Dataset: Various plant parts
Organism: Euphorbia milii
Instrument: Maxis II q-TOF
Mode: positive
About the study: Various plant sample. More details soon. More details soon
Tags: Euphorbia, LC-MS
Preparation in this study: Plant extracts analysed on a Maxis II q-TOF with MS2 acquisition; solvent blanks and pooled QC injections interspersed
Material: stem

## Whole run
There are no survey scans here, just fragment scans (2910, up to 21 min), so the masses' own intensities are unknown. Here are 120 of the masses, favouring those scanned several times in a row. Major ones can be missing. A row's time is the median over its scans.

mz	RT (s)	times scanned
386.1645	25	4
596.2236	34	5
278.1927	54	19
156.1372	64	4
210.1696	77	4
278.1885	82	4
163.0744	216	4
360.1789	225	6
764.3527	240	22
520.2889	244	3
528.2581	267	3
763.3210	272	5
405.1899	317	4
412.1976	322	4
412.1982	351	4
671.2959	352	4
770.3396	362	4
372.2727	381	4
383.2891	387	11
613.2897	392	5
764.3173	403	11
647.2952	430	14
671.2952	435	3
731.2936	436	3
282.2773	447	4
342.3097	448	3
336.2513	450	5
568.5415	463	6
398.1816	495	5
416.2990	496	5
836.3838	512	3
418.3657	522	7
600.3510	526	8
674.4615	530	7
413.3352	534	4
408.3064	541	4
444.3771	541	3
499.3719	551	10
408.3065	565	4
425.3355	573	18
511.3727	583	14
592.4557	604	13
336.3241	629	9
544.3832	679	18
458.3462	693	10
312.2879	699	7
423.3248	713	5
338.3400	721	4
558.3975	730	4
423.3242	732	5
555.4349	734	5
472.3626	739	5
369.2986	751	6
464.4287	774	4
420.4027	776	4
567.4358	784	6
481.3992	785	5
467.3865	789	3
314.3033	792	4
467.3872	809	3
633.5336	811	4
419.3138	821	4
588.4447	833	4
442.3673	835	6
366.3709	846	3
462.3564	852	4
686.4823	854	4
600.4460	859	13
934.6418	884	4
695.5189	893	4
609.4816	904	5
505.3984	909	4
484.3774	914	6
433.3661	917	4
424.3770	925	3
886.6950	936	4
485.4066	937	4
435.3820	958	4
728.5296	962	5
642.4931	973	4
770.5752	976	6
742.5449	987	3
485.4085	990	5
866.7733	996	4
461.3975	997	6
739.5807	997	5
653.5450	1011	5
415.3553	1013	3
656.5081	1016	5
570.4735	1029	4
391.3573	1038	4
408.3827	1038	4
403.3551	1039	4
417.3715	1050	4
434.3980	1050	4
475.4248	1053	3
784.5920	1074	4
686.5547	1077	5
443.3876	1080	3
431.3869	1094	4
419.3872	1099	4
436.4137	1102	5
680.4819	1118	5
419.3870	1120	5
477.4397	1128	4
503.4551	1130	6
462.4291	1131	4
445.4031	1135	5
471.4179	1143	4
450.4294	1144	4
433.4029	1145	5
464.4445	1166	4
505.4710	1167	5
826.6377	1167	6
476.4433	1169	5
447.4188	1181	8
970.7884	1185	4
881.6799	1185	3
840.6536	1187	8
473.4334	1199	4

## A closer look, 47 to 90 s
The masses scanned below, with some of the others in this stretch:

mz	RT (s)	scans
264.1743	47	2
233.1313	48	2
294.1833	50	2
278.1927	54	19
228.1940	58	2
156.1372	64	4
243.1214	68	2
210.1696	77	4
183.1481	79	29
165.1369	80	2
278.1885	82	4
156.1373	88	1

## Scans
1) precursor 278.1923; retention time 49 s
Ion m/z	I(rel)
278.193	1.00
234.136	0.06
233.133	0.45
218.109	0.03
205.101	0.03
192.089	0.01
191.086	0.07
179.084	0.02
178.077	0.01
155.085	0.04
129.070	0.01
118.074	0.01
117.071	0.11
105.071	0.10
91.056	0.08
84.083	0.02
Best ion formula, uncertain: C20H24N+. This scan alone may not settle the call.
Fragment ions: m/z 233.133 C18H17+ (C2H7N lost) | m/z 205.101 C16H13+ (C4H11N lost) | m/z 191.086 C15H11+ (C5H13N lost) | m/z 179.084 C14H11+ (C6H13N lost) | m/z 155.085 C12H11+ | m/z 117.071 C9H9+ | m/z 105.071 C8H9+

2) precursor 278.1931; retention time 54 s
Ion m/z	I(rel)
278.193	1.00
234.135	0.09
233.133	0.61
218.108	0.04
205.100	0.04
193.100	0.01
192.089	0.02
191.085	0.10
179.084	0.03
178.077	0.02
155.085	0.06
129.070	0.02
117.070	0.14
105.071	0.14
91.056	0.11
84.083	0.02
Best ion formula, uncertain: C20H24N+. This scan alone may not settle the call.
Fragment ions: m/z 278.193 precursor | m/z 233.133 C18H17+ (C2H7N lost) | m/z 205.100 C16H13+ (C4H11N lost) | m/z 191.085 C15H11+ (C5H13N lost) | m/z 179.084 C14H11+ (C6H13N lost) | m/z 155.085 C12H11+ | m/z 117.070 C9H9+ | m/z 105.071 C8H9+ | m/z 91.056 C7H7+

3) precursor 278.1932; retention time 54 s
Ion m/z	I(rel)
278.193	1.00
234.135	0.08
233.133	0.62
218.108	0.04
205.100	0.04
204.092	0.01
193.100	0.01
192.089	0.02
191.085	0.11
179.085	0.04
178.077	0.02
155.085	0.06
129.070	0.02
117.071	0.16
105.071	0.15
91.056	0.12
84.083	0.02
Best ion formula, uncertain: C20H24N+. This scan alone may not settle the call.
Fragment ions: m/z 278.193 precursor | m/z 233.133 C18H17+ (C2H7N lost) | m/z 205.100 C16H13+ (C4H11N lost) | m/z 191.085 C15H11+ (C5H13N lost) | m/z 179.085 C14H11+ (C6H13N lost) | m/z 155.085 C12H11+ | m/z 117.071 C9H9+ | m/z 105.071 C8H9+ | m/z 91.056 C7H7+

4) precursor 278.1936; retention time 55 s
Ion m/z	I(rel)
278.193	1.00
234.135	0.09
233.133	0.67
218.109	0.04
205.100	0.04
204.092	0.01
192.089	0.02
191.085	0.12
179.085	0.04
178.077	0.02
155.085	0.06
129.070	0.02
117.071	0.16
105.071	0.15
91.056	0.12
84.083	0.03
Best ion formula, uncertain: C20H24N+. This scan alone may not settle the call.
Fragment ions: m/z 278.193 precursor | m/z 233.133 C18H17+ (C2H7N lost) | m/z 205.100 C16H13+ (C4H11N lost) | m/z 191.085 C15H11+ (C5H13N lost) | m/z 179.085 C14H11+ (C6H13N lost) | m/z 155.085 C12H11+ | m/z 117.071 C9H9+ | m/z 105.071 C8H9+

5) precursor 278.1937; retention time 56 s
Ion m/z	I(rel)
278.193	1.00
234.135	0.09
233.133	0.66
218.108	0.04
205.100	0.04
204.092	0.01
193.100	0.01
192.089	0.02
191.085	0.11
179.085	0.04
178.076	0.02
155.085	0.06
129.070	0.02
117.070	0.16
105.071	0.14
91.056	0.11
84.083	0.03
Best ion formula, uncertain: C20H24N+. This scan alone may not settle the call.
Fragment ions: m/z 278.193 precursor | m/z 233.133 C18H17+ (C2H7N lost) | m/z 205.100 C16H13+ (C4H11N lost) | m/z 191.085 C15H11+ (C5H13N lost) | m/z 179.085 C14H11+ (C6H13N lost) | m/z 155.085 C12H11+ | m/z 117.070 C9H9+ | m/z 105.071 C8H9+ | m/z 91.056 C7H7+

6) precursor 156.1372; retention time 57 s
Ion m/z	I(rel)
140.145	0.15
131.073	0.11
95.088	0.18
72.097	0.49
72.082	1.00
Best ion formula, uncertain: C9H18NO+.
Fragment ions: m/z 72.082 C4H10N+ (C5H8O lost)
Candidates for C9H17NO [M+H]+, with the chance of each: 10% 6-(ethylamino)hept-1-en-4-one, C=CCC(=O)CC(C)NCC | 90% something else

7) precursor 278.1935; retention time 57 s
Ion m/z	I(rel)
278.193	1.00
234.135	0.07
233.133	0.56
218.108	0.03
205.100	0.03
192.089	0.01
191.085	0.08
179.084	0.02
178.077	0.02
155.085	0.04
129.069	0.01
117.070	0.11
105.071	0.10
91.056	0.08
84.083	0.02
Best ion formula, uncertain: C20H24N+. This scan alone may not settle the call.
Fragment ions: m/z 278.193 precursor | m/z 233.133 C18H17+ (C2H7N lost) | m/z 205.100 C16H13+ (C4H11N lost) | m/z 191.085 C15H11+ (C5H13N lost) | m/z 179.084 C14H11+ (C6H13N lost) | m/z 155.085 C12H11+ | m/z 117.070 C9H9+ | m/z 105.071 C8H9+ | m/z 91.056 C7H7+

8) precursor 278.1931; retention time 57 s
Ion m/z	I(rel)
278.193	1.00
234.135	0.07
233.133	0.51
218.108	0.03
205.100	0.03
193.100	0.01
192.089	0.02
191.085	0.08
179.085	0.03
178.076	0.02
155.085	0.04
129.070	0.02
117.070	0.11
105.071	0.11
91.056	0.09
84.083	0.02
Best ion formula, uncertain: C20H24N+. This scan alone may not settle the call.
Fragment ions: m/z 278.193 precursor | m/z 233.133 C18H17+ (C2H7N lost) | m/z 205.100 C16H13+ (C4H11N lost) | m/z 191.085 C15H11+ (C5H13N lost) | m/z 179.085 C14H11+ (C6H13N lost) | m/z 155.085 C12H11+ | m/z 117.070 C9H9+ | m/z 105.071 C8H9+ | m/z 91.056 C7H7+

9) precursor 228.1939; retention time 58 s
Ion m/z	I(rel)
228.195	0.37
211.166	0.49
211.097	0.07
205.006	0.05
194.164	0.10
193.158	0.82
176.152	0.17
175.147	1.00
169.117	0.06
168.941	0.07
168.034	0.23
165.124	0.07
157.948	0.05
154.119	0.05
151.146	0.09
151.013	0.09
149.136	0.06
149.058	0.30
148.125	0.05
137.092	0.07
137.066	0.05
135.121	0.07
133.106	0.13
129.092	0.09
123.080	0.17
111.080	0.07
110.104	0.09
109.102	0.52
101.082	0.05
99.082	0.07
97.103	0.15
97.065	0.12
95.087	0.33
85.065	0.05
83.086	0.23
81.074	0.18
Level 4: C13H26NO2+.
Fragment ions: m/z 228.195 precursor | m/z 193.158 C13H21O+ (H2O + NH3 lost) | m/z 175.147 C13H19+ (2 H2O + NH3 lost) | m/z 151.146 C11H19+ (C2H7NO2 lost) | m/z 129.092 C7H13O2+ (C6H13N lost) | m/z 123.080 C8H11O+ | m/z 111.080 C7H11O+ | m/z 109.102 C8H13+ | m/z 97.103 C7H13+ | m/z 97.065 C6H9O+ | m/z 95.087 C7H11+ | m/z 85.065 C5H9O+ | m/z 83.086 C6H11+

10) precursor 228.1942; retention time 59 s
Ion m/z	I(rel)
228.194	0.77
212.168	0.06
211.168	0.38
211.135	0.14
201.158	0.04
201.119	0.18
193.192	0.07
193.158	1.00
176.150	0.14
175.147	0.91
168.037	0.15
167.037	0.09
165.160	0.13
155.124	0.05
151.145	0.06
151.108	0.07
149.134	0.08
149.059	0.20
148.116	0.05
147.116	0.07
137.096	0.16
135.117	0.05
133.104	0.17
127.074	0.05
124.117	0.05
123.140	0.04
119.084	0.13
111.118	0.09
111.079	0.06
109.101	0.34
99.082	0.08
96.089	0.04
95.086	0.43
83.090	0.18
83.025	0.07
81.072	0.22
C13H26NO2+; most likely C13H22O2 as [M+NH4]+. No structure assigned.
Fragment ions: m/z 228.194 precursor | m/z 211.168 C13H23O2+ (NH3 lost) | m/z 193.158 C13H21O+ (H2O + NH3 lost) | m/z 175.147 C13H19+ (2 H2O + NH3 lost) | m/z 149.134 C11H17+ | m/z 147.116 C11H15+ | m/z 135.117 C10H15+ | m/z 127.074 C7H11O2+ | m/z 119.084 C9H11+ | m/z 111.118 C8H15+ | m/z 111.079 C7H11O+ | m/z 109.101 C8H13+ | m/z 99.082 C6H11O+ | m/z 95.086 C7H11+

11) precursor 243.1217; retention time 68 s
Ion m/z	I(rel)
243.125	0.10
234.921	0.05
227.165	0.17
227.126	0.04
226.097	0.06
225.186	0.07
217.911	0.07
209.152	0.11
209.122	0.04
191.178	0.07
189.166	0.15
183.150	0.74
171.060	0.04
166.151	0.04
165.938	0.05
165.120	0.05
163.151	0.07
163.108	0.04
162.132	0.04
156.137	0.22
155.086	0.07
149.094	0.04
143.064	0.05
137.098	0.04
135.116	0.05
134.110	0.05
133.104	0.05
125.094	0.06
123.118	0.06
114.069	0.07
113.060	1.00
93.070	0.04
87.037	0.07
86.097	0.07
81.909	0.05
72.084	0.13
Fragments with one fitting formula: 123.118 C9H15+, 86.097 C5H12N+.

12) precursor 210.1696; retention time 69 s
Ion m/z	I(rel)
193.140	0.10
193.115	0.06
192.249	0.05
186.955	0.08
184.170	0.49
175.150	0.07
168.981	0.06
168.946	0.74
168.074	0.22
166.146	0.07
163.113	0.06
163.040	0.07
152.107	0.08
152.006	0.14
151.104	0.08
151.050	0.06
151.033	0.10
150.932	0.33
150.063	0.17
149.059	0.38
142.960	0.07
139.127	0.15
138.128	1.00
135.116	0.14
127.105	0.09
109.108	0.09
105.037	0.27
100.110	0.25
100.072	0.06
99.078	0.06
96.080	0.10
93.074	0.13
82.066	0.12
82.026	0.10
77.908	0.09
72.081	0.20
No confident match or formula.

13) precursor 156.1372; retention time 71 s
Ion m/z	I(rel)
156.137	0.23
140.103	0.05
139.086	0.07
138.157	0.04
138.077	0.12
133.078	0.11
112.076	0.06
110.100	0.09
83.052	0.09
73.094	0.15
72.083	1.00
Best ion formula, uncertain: C9H18NO+. This scan alone may not settle the call. Much of the strong signal is not assigned to this ion.

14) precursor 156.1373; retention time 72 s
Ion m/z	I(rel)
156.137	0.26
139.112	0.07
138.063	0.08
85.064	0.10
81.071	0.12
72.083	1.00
The ion is C9H18NO+. This scan alone may not settle the call. Much of the strong signal is not assigned to this ion.

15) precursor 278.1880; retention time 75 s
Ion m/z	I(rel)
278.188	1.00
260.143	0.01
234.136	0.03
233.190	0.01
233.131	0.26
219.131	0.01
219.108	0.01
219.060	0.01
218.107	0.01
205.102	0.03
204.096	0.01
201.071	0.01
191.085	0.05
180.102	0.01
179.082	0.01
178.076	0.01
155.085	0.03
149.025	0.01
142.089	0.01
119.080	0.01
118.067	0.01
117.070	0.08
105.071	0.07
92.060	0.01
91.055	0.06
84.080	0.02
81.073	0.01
The ion is C20H24N+. Likely class: Dibenzocycloheptenes.
Fragment ions: m/z 278.188 precursor | m/z 233.131 C18H17+ (C2H7N lost) | m/z 205.102 C16H13+ (C4H11N lost) | m/z 191.085 C15H11+ (C5H13N lost) | m/z 155.085 C12H11+ | m/z 117.070 C9H9+ | m/z 105.071 C8H9+ | m/z 91.055 C7H7+ | m/z 84.080 C5H10N+

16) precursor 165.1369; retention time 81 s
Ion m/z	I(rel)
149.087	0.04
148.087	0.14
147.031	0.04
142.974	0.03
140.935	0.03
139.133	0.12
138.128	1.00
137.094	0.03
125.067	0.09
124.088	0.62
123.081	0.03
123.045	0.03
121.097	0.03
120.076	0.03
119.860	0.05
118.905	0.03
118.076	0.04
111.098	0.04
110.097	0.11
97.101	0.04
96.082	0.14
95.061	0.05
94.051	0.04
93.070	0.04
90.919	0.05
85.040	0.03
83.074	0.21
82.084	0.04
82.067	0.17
Best ion formula, uncertain: C10H17N2+. This ion alone may not settle the call.
Fragment ions: m/z 138.128 C9H16N+ (HCN lost) | m/z 110.097 C7H12N+ (C3H5N lost) | m/z 96.082 C6H10N+ (C4H7N lost) | m/z 95.061 C5H7N2+ (C5H10 lost) | m/z 93.070 C7H9+ (C3H8N2 lost)

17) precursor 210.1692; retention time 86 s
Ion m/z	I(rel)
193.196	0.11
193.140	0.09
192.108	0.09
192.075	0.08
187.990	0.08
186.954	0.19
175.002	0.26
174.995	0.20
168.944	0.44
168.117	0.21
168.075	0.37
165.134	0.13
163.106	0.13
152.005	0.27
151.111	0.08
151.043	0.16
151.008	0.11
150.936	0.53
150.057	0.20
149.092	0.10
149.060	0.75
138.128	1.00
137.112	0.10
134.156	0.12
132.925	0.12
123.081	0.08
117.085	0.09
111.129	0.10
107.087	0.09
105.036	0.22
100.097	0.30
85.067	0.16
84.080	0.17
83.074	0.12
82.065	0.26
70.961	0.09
Unknown.

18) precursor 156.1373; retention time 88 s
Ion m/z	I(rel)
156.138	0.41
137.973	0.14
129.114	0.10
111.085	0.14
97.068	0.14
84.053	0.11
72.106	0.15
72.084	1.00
The ion is C9H18NO+. Possibly formed in the source. Much of the strong signal is not assigned to this ion.

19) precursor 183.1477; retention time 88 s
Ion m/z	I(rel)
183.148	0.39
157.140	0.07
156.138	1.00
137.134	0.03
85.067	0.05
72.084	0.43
C10H19N2O+; most likely C10H18N2O as [M+H]+. No structure assigned.
Fragment ions: m/z 183.148 precursor | m/z 156.138 C9H18NO+ (HCN lost)
Candidates, with the chance of each: 8% N-(1-cyano-2-methylpropyl)-3-methylbutanamide, CC(C)CC(=O)NC(C#N)C(C)C as [M+H]+ | 4% Valrocemide, CCCC(CCC)C(=O)NCC(N)=O as [M+H-H2O]+ | 4% N-(1-cyano-2-methylpropyl)-2,2-dimethylpropanamide, CC(C)C(C#N)NC(=O)C(C)(C)C as [M+H]+ | 84% something else

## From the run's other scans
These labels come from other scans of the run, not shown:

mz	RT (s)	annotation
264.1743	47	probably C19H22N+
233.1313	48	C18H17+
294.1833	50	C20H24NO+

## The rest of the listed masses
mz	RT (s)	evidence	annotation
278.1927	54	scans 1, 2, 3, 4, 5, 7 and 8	tentatively C20H24N+
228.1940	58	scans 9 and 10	probably C13H22O2 [M+NH4]+
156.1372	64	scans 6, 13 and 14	tentatively C9H18NO+
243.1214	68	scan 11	unassigned
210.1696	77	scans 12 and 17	unassigned
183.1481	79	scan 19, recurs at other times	probably C10H18N2O [M+H]+ (perhaps background, or a peak's tail)
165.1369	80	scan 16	tentatively C10H17N2+
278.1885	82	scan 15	C20H24N+
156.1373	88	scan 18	probably C9H18NO+ (the spectrum may be mixed)